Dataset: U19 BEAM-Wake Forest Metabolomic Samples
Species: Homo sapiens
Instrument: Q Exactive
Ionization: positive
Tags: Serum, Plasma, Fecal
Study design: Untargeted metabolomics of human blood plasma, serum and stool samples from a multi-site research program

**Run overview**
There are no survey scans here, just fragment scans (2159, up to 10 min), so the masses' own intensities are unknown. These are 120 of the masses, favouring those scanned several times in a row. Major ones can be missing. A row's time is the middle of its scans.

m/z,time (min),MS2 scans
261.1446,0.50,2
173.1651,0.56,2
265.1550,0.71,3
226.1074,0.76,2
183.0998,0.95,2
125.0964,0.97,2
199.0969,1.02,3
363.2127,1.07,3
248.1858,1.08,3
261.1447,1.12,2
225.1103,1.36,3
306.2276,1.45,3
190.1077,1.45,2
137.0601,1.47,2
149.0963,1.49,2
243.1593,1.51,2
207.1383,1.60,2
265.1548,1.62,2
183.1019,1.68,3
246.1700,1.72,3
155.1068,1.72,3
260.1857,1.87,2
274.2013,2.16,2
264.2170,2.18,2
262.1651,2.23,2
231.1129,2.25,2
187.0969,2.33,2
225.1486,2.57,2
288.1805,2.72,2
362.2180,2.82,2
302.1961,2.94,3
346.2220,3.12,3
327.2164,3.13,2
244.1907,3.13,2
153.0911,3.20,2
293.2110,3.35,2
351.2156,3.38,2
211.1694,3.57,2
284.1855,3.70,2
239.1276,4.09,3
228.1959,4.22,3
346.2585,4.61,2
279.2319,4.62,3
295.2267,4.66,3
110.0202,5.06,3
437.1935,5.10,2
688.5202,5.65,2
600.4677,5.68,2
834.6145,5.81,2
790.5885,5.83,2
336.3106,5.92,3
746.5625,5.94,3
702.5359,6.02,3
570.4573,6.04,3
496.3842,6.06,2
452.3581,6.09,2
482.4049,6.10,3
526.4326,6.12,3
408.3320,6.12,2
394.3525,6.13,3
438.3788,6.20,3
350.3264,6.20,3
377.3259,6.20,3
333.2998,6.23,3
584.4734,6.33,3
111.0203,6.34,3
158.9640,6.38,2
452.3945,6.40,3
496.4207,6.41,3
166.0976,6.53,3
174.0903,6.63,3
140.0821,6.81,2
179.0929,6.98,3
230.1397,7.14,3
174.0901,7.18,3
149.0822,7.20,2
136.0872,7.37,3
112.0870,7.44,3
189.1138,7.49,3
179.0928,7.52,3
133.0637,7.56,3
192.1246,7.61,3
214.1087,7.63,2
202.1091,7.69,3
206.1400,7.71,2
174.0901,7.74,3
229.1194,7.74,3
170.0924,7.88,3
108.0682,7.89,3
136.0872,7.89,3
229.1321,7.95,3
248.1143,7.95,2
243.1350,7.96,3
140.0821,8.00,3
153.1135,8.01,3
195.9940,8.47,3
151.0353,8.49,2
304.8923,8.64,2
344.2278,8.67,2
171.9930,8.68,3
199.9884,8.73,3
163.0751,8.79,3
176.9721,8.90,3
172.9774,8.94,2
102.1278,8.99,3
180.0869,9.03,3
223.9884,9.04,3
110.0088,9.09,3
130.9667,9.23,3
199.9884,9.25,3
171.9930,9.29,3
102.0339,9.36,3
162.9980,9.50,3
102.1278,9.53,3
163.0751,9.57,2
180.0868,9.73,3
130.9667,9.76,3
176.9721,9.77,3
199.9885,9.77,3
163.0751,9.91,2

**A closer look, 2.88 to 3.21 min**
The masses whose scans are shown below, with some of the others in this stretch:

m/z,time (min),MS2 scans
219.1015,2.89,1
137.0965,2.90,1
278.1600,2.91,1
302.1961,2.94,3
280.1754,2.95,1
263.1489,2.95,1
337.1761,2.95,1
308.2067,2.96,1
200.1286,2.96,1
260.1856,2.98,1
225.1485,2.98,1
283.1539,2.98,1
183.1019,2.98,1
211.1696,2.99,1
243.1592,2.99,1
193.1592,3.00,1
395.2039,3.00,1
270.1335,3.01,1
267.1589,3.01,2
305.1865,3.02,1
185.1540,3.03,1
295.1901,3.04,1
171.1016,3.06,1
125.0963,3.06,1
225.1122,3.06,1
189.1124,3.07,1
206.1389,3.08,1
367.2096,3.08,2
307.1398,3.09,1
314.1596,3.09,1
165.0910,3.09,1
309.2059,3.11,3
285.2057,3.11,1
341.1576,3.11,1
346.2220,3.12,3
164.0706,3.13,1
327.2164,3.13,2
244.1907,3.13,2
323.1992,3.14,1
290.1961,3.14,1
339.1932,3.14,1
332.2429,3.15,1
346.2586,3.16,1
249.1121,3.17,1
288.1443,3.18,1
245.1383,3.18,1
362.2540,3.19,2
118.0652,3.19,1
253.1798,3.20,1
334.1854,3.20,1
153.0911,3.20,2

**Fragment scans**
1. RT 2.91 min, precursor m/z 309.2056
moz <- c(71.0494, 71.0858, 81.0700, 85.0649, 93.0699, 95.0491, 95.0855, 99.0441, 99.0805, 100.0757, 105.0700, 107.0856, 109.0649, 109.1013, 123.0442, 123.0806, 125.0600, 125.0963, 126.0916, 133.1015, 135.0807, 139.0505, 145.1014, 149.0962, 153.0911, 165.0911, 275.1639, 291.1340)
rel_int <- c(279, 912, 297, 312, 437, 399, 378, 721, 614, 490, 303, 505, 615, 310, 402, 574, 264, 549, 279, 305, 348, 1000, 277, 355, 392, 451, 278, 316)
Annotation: Composition C18H29O4+; not identified further.
Annotated peaks: 71.0494: C4H7O+; 71.0858: C5H11+; 81.0700: C6H9+; 85.0649: C5H9O+; 93.0699: C7H9+; 95.0491: C6H7O+; 95.0855: C7H11+; 99.0441: C5H7O2+; 99.0805: C6H11O+; 105.0700: C8H9+; 107.0856: C8H11+; 109.0649: C7H9O+; 109.1013: C8H13+; 123.0442: C7H7O2+; 123.0806: C8H11O+; 125.0600: C7H9O2+; 125.0963: C8H13O+; 133.1015: C10H13+; 135.0807: C9H11O+; 145.1014: C11H13+; 149.0962: C10H13O+; 153.0911: C9H13O2+; 165.0911: C10H13O2+; 275.1639: C17H23O3+

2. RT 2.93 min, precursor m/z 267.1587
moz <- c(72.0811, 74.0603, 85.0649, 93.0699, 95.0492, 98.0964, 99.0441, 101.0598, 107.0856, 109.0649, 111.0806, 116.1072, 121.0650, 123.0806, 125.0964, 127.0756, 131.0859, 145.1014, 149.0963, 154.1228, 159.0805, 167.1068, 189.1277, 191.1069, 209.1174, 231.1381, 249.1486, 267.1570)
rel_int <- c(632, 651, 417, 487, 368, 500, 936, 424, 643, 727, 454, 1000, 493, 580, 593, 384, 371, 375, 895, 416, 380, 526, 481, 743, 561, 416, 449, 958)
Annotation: Mass differences fit H2O to 249.1486, 2 H2O to 231.1381. Small ions: 149.0963 C10H13O+, 145.1014 C11H13+, 131.0859 C10H11+, 127.0756 C7H11O2+, 125.0964 C8H13O+, 123.0806 C8H11O+, 121.0650 C8H9O+, 116.1072 C6H14NO+, 111.0806 C7H11O+, 109.0649 C7H9O+, 107.0856 C8H11+, 101.0598 C5H9O2+, 99.0441 C5H7O2+, 98.0964 C6H12N+, 95.0492 C6H7O+, 93.0699 C7H9+, 85.0649 C5H9O+, 74.0603 C3H8NO+, 72.0811 C4H10N+.

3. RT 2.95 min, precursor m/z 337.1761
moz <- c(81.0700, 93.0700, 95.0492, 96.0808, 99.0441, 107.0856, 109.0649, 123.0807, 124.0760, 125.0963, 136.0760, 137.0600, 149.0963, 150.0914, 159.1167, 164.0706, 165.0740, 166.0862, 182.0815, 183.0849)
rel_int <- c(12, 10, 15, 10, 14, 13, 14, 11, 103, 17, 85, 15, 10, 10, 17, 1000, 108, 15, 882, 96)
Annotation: C17H25N2O5+; most likely C17H24N2O5 as [M+H]+. No structure assigned. This scan alone may not settle the call.
Annotated peaks: 124.0760: C7H10NO+; 136.0760: C8H10NO+; 164.0706: C9H10NO2+; 182.0815: C9H12NO3+

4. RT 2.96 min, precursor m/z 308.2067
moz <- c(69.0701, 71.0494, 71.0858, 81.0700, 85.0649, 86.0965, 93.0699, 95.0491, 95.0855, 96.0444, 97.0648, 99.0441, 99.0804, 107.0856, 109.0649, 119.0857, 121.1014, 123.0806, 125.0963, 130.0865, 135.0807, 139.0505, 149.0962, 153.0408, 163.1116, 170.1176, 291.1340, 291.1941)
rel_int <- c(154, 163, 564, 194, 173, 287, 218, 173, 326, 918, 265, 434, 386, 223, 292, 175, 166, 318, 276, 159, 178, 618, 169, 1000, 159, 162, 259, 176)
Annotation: Tentative composition C14H30NO6+.
Annotated peaks: 69.0701: C5H9+; 71.0494: C4H7O+; 71.0858: C5H11+; 81.0700: C6H9+; 85.0649: C5H9O+; 93.0699: C7H9+; 95.0491: C6H7O+; 95.0855: C7H11+; 97.0648: C6H9O+; 99.0441: C5H7O2+; 99.0804: C6H11O+; 107.0856: C8H11+; 109.0649: C7H9O+; 119.0857: C9H11+; 121.1014: C9H13+; 123.0806: C8H11O+; 125.0963: C8H13O+; 135.0807: C9H11O+; 149.0962: C10H13O+; 163.1116: C11H15O+

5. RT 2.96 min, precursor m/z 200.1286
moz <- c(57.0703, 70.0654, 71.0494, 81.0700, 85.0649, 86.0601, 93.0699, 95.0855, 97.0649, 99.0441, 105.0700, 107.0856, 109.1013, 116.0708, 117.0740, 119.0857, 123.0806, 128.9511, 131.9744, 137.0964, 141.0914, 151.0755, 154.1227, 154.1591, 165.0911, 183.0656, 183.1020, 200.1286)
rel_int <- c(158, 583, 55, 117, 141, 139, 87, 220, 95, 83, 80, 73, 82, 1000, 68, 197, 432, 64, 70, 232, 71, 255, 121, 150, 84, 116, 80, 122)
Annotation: C10H18NO3+; most likely C10H17NO3 as [M+H]+. No structure assigned. Class: Carboxylic acids and derivatives.
Annotated peaks: 57.0703: C4H9+; 70.0654: C4H8N+; 71.0494: C4H7O+; 81.0700: C6H9+; 85.0649: C5H9O+; 86.0601: C4H8NO+; 93.0699: C7H9+; 95.0855: C7H11+; 97.0649: C6H9O+; 99.0441: C5H7O2+; 105.0700: C8H9+; 107.0856: C8H11+ (C2H7NO3 lost); 109.1013: C8H13+ (C2H5NO3 lost); 116.0708: C5H10NO2+ (C5H8O lost); 119.0857: C9H11+; 123.0806: C8H11O+ (C2H7NO2 lost); 137.0964: C9H13O+ (CH5NO2 lost); 141.0914: C8H13O2+ (C2H5NO lost); 151.0755: C9H11O2+; 154.1227: C9H16NO+ (CH2O2 lost); 165.0911: C10H13O2+ (H2O + NH3 lost); 183.1020: C10H15O3+ (NH3 lost); 200.1286: C10H18NO3+ (precursor)

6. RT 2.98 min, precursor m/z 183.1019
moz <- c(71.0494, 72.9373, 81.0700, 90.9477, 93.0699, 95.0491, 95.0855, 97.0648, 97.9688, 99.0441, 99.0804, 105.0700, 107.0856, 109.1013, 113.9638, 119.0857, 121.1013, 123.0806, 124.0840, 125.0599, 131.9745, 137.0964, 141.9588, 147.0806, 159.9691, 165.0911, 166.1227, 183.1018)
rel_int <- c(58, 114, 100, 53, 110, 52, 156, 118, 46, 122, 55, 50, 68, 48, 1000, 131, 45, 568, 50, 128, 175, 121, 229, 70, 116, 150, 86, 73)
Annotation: Appears at about the same time as scan 5, and the two masses fit one molecule, C10H17NO3, as [M+H]+ there and [M+H-NH3]+ here. So this ion is probably C10H15O3+.
Annotated peaks: 71.0494: C4H7O+; 81.0700: C6H9+; 93.0699: C7H9+ (C3H6O3 lost); 95.0491: C6H7O+ (C4H8O2 lost); 95.0855: C7H11+ (C3H4O3 lost); 97.0648: C6H9O+ (C4H6O2 lost); 99.0441: C5H7O2+ (C5H8O lost); 99.0804: C6H11O+ (C4H4O2 lost); 105.0700: C8H9+ (C2H6O3 lost); 107.0856: C8H11+ (C2H4O3 lost); 109.1013: C8H13+ (C2H2O3 lost); 119.0857: C9H11+ (CH2O2 + H2O lost); 121.1013: C9H13+ (CH2O3 lost); 123.0806: C8H11O+ (C2H4O2 lost); 125.0599: C7H9O2+ (C3H6O lost); 137.0964: C9H13O+ (CH2O2 lost); 147.0806: C10H11O+ (2 H2O lost); 165.0911: C10H13O2+ (H2O lost); 183.1018: C10H15O3+ (precursor)

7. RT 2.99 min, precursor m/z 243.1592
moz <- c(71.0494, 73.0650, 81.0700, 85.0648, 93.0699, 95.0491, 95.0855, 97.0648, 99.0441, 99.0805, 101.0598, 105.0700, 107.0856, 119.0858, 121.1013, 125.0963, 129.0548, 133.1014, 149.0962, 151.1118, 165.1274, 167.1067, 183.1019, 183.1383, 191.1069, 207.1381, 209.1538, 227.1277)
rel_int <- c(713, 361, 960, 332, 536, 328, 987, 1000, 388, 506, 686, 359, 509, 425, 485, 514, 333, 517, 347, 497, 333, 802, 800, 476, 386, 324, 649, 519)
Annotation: Mass differences fit 2 H2O to 207.1381, C2H4O2 to 183.1383. Small ions: 165.1274 C11H17O+, 151.1118 C10H15O+, 129.0548 C6H9O3+, 125.0963 C8H13O+, 121.1013 C9H13+, 107.0856 C8H11+, 101.0598 C5H9O2+, 99.0805 C6H11O+, 99.0441 C5H7O2+, 97.0648 C6H9O+, 95.0855 C7H11+, 95.0491 C6H7O+, 93.0699 C7H9+, 85.0648 C5H9O+, 81.0700 C6H9+, 73.0650 C4H9O+, 71.0494 C4H7O+.

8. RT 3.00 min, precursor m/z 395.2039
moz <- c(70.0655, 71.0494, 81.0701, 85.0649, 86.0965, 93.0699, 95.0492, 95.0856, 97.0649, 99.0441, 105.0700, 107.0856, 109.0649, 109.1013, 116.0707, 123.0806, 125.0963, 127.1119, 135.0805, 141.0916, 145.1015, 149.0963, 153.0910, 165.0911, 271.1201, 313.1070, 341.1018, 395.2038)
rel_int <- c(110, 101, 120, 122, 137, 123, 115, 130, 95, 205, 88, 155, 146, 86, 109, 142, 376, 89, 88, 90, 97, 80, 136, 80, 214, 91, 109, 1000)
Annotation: Small ions: 149.0963 C10H13O+, 145.1015 C11H13+, 141.0916 C8H13O2+, 135.0805 C9H11O+, 127.1119 C8H15O+, 125.0963 C8H13O+, 123.0806 C8H11O+, 116.0707 C5H10NO2+, 109.1013 C8H13+, 109.0649 C7H9O+, 107.0856 C8H11+, 105.0700 C8H9+, 99.0441 C5H7O2+, 97.0649 C6H9O+, 95.0856 C7H11+, 95.0492 C6H7O+, 93.0699 C7H9+, 86.0965 C5H12N+, 85.0649 C5H9O+, 81.0701 C6H9+, 71.0494 C4H7O+, 70.0655 C4H8N+. Commonly read as 86.0965 (leucine or isoleucine immonium), 70.0655 (proline immonium), though other structures fit.

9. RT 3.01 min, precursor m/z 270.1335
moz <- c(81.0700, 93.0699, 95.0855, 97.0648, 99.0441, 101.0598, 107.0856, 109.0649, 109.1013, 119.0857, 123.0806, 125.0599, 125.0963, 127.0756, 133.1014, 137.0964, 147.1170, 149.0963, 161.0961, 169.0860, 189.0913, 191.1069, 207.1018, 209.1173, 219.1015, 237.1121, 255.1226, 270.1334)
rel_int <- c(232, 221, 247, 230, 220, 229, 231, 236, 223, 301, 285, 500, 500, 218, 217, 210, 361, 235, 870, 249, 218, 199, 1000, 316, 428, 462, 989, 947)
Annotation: Composition C13H20NO5+; not identified further.
Annotated peaks: 81.0700: C6H9+; 93.0699: C7H9+; 95.0855: C7H11+; 97.0648: C6H9O+; 99.0441: C5H7O2+; 101.0598: C5H9O2+; 107.0856: C8H11+; 109.0649: C7H9O+; 109.1013: C8H13+; 119.0857: C9H11+; 123.0806: C8H11O+; 125.0599: C7H9O2+; 125.0963: C8H13O+; 127.0756: C7H11O2+; 133.1014: C10H13+; 137.0964: C9H13O+; 147.1170: C11H15+; 149.0963: C10H13O+; 161.0961: C11H13O+; 169.0860: C9H13O3+; 189.0913: C12H13O2+; 191.1069: C12H15O2+ (CH5NO3 lost); 207.1018: C12H15O3+ (CH5NO2 lost); 209.1173: C12H17O3+ (CH3NO2 lost); 270.1334: C13H20NO5+ (precursor)

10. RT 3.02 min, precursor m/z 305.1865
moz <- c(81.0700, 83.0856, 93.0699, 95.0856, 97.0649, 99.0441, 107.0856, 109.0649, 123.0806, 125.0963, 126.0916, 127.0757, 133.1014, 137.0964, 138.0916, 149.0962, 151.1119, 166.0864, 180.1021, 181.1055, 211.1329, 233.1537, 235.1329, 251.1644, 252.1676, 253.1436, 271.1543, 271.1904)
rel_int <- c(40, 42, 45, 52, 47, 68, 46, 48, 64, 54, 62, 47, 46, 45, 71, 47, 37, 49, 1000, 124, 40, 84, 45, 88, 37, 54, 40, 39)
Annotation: Tentative composition C17H25N2O3+. This scan alone may not settle the call.
Annotated peaks: 83.0856: C6H11+; 93.0699: C7H9+; 95.0856: C7H11+; 97.0649: C6H9O+; 99.0441: C5H7O2+; 107.0856: C8H11+; 109.0649: C7H9O+; 123.0806: C8H11O+; 125.0963: C8H13O+; 126.0916: C7H12NO+; 127.0757: C7H11O2+; 133.1014: C10H13+; 137.0964: C9H13O+; 138.0916: C8H12NO+; 149.0962: C10H13O+; 166.0864: C9H12NO2+; 180.1021: C10H14NO2+; 211.1329: C12H19O3+ (C5H6N2 lost); 233.1537: C15H21O2+ (C2H4N2O lost); 235.1329: C14H19O3+ (C3H6N2 lost); 251.1644: C15H23O3+ (C2H2N2 lost)

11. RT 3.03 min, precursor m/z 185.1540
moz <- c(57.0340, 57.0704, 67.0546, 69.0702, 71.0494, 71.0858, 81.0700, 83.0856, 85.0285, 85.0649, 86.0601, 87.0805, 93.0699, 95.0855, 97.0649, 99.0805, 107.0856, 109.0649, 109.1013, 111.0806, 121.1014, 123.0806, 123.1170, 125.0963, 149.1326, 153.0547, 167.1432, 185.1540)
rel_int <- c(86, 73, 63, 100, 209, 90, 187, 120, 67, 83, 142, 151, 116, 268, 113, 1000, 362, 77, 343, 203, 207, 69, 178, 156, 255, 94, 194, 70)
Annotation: C11H21O2+; most likely C11H20O2 as [M+H]+. No structure assigned.
Annotated peaks: 57.0340: C3H5O+; 57.0704: C4H9+; 67.0546: C5H7+; 69.0702: C5H9+; 71.0494: C4H7O+; 71.0858: C5H11+; 81.0700: C6H9+; 83.0856: C6H11+; 85.0285: C4H5O2+; 85.0649: C5H9O+; 87.0805: C5H11O+ (C6H10O lost); 93.0699: C7H9+; 95.0855: C7H11+ (C4H10O2 lost); 97.0649: C6H9O+ (C5H12O lost); 99.0805: C6H11O+ (C5H10O lost); 107.0856: C8H11+; 109.1013: C8H13+ (C3H8O2 lost); 111.0806: C7H11O+ (C4H10O lost); 121.1014: C9H13+; 123.0806: C8H11O+; 123.1170: C9H15+ (C2H6O2 lost); 125.0963: C8H13O+ (C3H8O lost); 149.1326: C11H17+ (2 H2O lost); 167.1432: C11H19O+ (H2O lost); 185.1540: C11H21O2+ (precursor)

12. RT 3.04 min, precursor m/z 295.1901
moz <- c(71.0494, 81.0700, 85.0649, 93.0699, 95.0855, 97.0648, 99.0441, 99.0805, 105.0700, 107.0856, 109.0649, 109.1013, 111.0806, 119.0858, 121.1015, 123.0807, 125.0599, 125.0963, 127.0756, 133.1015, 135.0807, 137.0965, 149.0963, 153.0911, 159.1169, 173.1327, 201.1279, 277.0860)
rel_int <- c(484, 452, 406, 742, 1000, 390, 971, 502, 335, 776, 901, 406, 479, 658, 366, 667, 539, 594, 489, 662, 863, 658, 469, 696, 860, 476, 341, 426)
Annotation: C17H27O4+; most likely C17H26O4 as [M+H]+. No structure assigned.
Annotated peaks: 71.0494: C4H7O+; 81.0700: C6H9+; 85.0649: C5H9O+; 93.0699: C7H9+; 95.0855: C7H11+; 97.0648: C6H9O+; 99.0441: C5H7O2+; 99.0805: C6H11O+; 105.0700: C8H9+; 107.0856: C8H11+; 109.0649: C7H9O+; 109.1013: C8H13+; 111.0806: C7H11O+; 119.0858: C9H11+; 121.1015: C9H13+; 123.0807: C8H11O+; 125.0599: C7H9O2+; 125.0963: C8H13O+; 127.0756: C7H11O2+; 133.1015: C10H13+; 135.0807: C9H11O+; 137.0965: C9H13O+; 149.0963: C10H13O+; 153.0911: C9H13O2+; 159.1169: C12H15+; 173.1327: C13H17+; 201.1279: C14H17O+

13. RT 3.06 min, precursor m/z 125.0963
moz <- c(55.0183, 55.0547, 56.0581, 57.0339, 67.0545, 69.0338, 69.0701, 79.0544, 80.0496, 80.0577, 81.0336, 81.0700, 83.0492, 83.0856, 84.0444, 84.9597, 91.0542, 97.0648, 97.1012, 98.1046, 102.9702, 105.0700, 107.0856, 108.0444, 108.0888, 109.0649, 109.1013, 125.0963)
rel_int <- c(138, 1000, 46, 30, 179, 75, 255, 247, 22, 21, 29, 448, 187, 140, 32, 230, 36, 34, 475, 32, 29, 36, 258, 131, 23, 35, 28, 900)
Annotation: Composition C8H13O+; not identified further.
Annotated peaks: 55.0183: C3H3O+ (C5H10 lost); 55.0547: C4H7+ (C4H6O lost); 67.0545: C5H7+ (C3H6O lost); 69.0338: C4H5O+ (C4H8 lost); 69.0701: C5H9+ (C3H4O lost); 79.0544: C6H7+ (C2H6O lost); 81.0700: C6H9+ (C2H4O lost); 83.0492: C5H7O+ (C3H6 lost); 83.0856: C6H11+ (C2H2O lost); 97.1012: C7H13+ (CO lost); 107.0856: C8H11+ (H2O lost); 125.0963: C8H13O+ (precursor)

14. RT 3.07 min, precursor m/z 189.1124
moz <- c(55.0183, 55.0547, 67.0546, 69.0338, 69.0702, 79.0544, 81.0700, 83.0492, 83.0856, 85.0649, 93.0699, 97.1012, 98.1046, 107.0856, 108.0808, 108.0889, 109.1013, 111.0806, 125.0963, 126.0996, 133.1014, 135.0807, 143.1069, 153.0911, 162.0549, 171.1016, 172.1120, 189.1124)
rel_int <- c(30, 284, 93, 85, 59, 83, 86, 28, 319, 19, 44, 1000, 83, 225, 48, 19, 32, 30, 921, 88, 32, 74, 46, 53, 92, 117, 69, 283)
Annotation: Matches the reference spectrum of Azelaic acid. Formula C9H16O4, ion [M+H]+, structure C(CCCCCC(=O)O)CC(=O)O. In shorthand, FA 9:1;O2. Class: Lipids and lipid-like molecules / Fatty Acyls.
Annotated peaks: 55.0183: C3H3O+; 55.0547: C4H7+; 67.0546: C5H7+; 69.0338: C4H5O+; 69.0702: C5H9+; 79.0544: C6H7+; 81.0700: C6H9+; 83.0492: C5H7O+; 83.0856: C6H11+; 85.0649: C5H9O+; 93.0699: C7H9+; 97.1012: C7H13+ (C2H4O4 lost); 107.0856: C8H11+; 109.1013: C8H13+ (CH4O4 lost); 111.0806: C7H11O+ (C2H6O3 lost); 125.0963: C8H13O+ (CH2O2 + H2O lost); 135.0807: C9H11O+ (3 H2O lost); 143.1069: C8H15O2+ (CH2O2 lost); 153.0911: C9H13O2+ (2 H2O lost); 171.1016: C9H15O3+ (H2O lost); 189.1124: C9H17O4+ (precursor)

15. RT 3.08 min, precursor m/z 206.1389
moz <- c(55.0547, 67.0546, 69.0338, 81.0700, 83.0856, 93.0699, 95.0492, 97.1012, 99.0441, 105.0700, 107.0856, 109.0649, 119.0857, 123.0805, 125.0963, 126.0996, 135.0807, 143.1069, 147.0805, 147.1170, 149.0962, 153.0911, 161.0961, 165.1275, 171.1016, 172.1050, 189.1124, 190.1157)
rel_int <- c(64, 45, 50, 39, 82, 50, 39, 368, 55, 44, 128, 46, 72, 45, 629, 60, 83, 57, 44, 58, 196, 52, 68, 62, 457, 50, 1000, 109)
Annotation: Comes out with scan 14, and the two masses fit one molecule, C9H16O4, as [M+H]+ there and [M+NH4]+ here. That would make the ion C9H20NO4+.
Annotated peaks: 55.0547: C4H7+; 67.0546: C5H7+; 81.0700: C6H9+; 83.0856: C6H11+; 93.0699: C7H9+; 97.1012: C7H13+; 99.0441: C5H7O2+; 105.0700: C8H9+; 107.0856: C8H11+; 109.0649: C7H9O+; 123.0805: C8H11O+; 125.0963: C8H13O+; 135.0807: C9H11O+; 143.1069: C8H15O2+ (CH5NO2 lost); 153.0911: C9H13O2+ (2 H2O + NH3 lost); 171.1016: C9H15O3+ (H2O + NH3 lost); 189.1124: C9H17O4+ (NH3 lost)

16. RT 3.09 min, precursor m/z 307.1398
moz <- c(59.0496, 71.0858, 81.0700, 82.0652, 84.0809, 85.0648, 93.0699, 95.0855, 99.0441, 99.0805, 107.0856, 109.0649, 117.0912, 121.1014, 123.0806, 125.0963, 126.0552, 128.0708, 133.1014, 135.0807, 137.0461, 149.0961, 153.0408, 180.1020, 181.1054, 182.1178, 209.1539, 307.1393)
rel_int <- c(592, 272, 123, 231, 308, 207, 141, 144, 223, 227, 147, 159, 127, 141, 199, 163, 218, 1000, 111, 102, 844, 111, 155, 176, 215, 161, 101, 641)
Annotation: Tentative formulas, best first: C14H19N4O4+ 0.67. Top candidate: [M+H]+ of C14H18N4O4. Under C14H19N4O4+: peaks explained: 182.1178 C10H16NO2+, 180.1020 C10H14NO2+, 153.0408 C5H5N4O2+, 149.0961 C10H13O+, 137.0461 C5H5N4O+, 135.0807 C9H11O+, 133.1014 C10H13+, 128.0708 C6H10NO2+, 126.0552 C6H8NO2+, 125.0963 C8H13O+, 123.0806 C8H11O+, 121.1014 C9H13+, 117.0912 C6H13O2+, 109.0649 C7H9O+, 107.0856 C8H11+, 99.0805 C6H11O+, 99.0441 C5H7O2+, 95.0855 C7H11+, 93.0699 C7H9+, 85.0648 C5H9O+, 84.0809 C5H10N+, 82.0652 C5H8N+, 81.0700 C6H9+, 71.0858 C5H11+, 59.0496 C3H7O+.

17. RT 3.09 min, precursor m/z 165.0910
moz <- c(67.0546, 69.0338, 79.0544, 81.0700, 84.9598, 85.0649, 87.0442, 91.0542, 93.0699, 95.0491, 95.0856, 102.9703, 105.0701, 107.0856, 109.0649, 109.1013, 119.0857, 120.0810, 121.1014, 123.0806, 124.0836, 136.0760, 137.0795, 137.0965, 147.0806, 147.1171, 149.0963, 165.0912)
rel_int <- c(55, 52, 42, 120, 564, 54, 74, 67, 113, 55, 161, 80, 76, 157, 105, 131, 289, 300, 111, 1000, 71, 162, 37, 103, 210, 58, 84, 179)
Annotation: Mass differences fit H2O to 147.0806, C2H2O to 123.0806, CO2 to 121.1014, CH2O2 to 119.0857. Small ions: 149.0963 C10H13O+, 137.0965 C9H13O+, 136.0760 C8H10NO+, 123.0806 C8H11O+, 121.1014 C9H13+, 120.0810 C8H10N+, 119.0857 C9H11+, 109.1013 C8H13+, 109.0649 C7H9O+, 107.0856 C8H11+, 105.0701 C8H9+, 95.0856 C7H11+, 95.0491 C6H7O+, 93.0699 C7H9+, 91.0542 C7H7+, 87.0442 C4H7O2+, 85.0649 C5H9O+, 81.0700 C6H9+, 69.0338 C4H5O+, 67.0546 C5H7+. Commonly read as 136.0760 (tyrosine immonium), 120.0810 (phenylalanine immonium), though other structures fit.

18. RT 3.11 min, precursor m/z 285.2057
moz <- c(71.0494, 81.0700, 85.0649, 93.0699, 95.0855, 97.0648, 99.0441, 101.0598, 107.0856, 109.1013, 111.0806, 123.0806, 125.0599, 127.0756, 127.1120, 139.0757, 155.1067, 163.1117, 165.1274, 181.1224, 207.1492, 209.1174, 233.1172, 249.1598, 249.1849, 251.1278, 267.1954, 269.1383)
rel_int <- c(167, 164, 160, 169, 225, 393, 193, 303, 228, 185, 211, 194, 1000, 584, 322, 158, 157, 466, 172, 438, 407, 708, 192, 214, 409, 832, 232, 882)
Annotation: Tentative composition C16H29O4+.
Annotated peaks: 71.0494: C4H7O+; 81.0700: C6H9+; 85.0649: C5H9O+; 93.0699: C7H9+; 95.0855: C7H11+; 97.0648: C6H9O+; 99.0441: C5H7O2+; 101.0598: C5H9O2+; 107.0856: C8H11+; 109.1013: C8H13+; 111.0806: C7H11O+; 123.0806: C8H11O+; 125.0599: C7H9O2+; 127.0756: C7H11O2+; 127.1120: C8H15O+; 139.0757: C8H11O2+; 155.1067: C9H15O2+; 165.1274: C11H17O+; 181.1224: C11H17O2+; 249.1849: C16H25O2+ (2 H2O lost); 267.1954: C16H27O3+ (H2O lost)

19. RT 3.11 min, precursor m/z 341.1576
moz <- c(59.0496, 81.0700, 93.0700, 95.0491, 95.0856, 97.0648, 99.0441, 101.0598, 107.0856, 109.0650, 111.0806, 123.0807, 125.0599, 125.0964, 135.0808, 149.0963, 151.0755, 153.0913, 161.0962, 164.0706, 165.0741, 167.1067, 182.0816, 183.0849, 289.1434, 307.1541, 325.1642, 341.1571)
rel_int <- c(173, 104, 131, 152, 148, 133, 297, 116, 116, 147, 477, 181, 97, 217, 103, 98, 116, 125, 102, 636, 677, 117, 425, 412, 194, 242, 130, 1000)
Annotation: Small ions: 153.0913 C9H13O2+, 149.0963 C10H13O+, 135.0808 C9H11O+, 125.0964 C8H13O+, 125.0599 C7H9O2+, 123.0807 C8H11O+, 111.0806 C7H11O+, 109.0650 C7H9O+, 107.0856 C8H11+, 101.0598 C5H9O2+, 99.0441 C5H7O2+, 97.0648 C6H9O+, 95.0856 C7H11+, 95.0491 C6H7O+, 93.0700 C7H9+, 81.0700 C6H9+, 59.0496 C3H7O+.

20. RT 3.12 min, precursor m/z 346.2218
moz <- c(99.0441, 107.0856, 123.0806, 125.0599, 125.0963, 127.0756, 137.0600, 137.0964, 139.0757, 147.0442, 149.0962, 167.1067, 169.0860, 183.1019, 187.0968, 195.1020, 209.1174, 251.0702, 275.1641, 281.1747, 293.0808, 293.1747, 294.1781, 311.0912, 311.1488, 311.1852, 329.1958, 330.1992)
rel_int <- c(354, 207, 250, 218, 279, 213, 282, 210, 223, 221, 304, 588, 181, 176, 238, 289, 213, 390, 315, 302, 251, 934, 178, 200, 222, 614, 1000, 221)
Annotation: C17H32NO6+; most likely C17H28O6 as [M+NH4]+. No structure assigned.
Annotated peaks: 99.0441: C5H7O2+; 107.0856: C8H11+; 123.0806: C8H11O+; 125.0599: C7H9O2+; 125.0963: C8H13O+; 127.0756: C7H11O2+; 137.0600: C8H9O2+; 137.0964: C9H13O+; 139.0757: C8H11O2+; 147.0442: C9H7O2+; 149.0962: C10H13O+; 167.1067: C10H15O2+; 169.0860: C9H13O3+; 183.1019: C10H15O3+; 187.0968: C9H15O4+; 275.1641: C17H23O3+; 281.1747: C16H25O4+; 293.1747: C17H25O4+ (2 H2O + NH3 lost); 311.1852: C17H27O5+ (H2O + NH3 lost); 329.1958: C17H29O6+ (NH3 lost)

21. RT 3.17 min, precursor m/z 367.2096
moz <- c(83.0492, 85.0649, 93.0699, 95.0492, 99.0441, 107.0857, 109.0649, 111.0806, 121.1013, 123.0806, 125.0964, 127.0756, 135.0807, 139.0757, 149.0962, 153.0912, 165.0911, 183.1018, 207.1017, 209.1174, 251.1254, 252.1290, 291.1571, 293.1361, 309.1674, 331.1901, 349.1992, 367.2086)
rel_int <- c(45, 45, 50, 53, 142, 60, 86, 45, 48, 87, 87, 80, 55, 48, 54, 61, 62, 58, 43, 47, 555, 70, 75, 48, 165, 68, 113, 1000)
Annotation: Tentative composition C18H32NaO6+. This ion alone may not settle the call.
Annotated peaks: 83.0492: C5H7O+; 85.0649: C5H9O+; 93.0699: C7H9+; 95.0492: C6H7O+; 99.0441: C5H7O2+; 107.0857: C8H11+; 109.0649: C7H9O+; 111.0806: C7H11O+; 121.1013: C9H13+; 123.0806: C8H11O+; 125.0964: C8H13O+; 127.0756: C7H11O2+; 135.0807: C9H11O+; 139.0757: C8H11O2+; 149.0962: C10H13O+; 153.0912: C9H13O2+; 165.0911: C10H13O2+; 183.1018: C10H15O3+; 209.1174: C12H17O3+; 251.1254: C12H20NaO4+; 291.1571: C15H24NaO4+ (C3H8O2 lost); 293.1361: C14H22NaO5+ (C4H10O lost); 309.1674: C15H26NaO5+ (C3H6O lost); 349.1992: C18H30NaO5+ (H2O lost); 367.2086: C18H32NaO6+ (precursor)

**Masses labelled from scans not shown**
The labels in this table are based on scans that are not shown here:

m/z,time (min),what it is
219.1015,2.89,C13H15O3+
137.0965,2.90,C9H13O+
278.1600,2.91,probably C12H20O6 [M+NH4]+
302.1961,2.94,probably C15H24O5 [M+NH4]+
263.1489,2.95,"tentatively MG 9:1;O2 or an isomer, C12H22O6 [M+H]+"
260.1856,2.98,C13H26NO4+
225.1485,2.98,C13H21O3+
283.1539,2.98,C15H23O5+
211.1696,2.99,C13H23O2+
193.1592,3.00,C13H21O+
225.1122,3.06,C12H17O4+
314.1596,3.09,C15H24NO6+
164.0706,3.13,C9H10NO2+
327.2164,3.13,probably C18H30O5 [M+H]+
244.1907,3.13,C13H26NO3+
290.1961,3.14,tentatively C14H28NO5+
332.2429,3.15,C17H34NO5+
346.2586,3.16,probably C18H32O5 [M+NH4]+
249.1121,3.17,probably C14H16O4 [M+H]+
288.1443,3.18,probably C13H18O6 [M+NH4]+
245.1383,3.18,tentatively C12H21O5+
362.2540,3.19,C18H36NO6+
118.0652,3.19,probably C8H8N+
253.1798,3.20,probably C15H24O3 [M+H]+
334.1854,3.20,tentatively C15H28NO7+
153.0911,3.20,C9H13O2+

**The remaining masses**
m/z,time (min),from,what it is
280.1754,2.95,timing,probably [M+NH4]+ of the molecule that gives 263.1489 (tentatively MG 9:1;O2 or an isomer)
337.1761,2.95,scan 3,probably C17H24N2O5 [M+H]+
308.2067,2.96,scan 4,tentatively C14H30NO6+
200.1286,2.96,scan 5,probably C10H17NO3 [M+H]+
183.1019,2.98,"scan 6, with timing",probably [M+H-NH3]+ of the molecule that gives 200.1286 (C10H17NO3)
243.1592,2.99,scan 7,unknown
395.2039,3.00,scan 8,unknown
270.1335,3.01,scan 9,C13H20NO5+
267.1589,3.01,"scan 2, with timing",probably [M+H-H2O]+ of the molecule that gives 302.1961 (C15H24O5)
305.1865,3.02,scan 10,tentatively C17H25N2O3+
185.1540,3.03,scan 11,probably C11H20O2 [M+H]+
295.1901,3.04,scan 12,probably C17H26O4 [M+H]+
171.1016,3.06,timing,probably [M+H-H2O]+ of the molecule that gives 189.1124 (putatively Azelaic acid)
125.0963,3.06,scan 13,C8H13O+
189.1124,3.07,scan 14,"putatively Azelaic acid, C9H16O4 [M+H]+"
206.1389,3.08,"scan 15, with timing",probably [M+NH4]+ of the molecule that gives 189.1124 (putatively Azelaic acid)
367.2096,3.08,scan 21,tentatively C18H32NaO6+
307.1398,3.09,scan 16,unknown
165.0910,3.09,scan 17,unknown
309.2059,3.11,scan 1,C18H29O4+
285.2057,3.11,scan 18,tentatively C16H29O4+
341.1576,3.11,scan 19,unknown
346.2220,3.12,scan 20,probably C17H28O6 [M+NH4]+
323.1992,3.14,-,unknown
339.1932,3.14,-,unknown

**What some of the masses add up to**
- At 2.94 min, 2 masses probably come from one molecule, C15H24O5: 302.1961 [M+NH4]+ and 267.1589 [M+H-H2O]+.
- At 2.95 min, 2 masses probably come from one molecule, tentatively MG 9:1;O2 or an isomer (C12H22O6): 263.1489 [M+H]+ and 280.1754 [M+NH4]+.
- At 2.96 min, 2 masses probably come from one molecule, C10H17NO3: 200.1286 [M+H]+ and 183.1019 [M+H-NH3]+.
- At 3.07 min, 3 masses probably come from one molecule, putatively Azelaic acid (C9H16O4): 189.1124 [M+H]+, 206.1389 [M+NH4]+ and 171.1016 [M+H-H2O]+.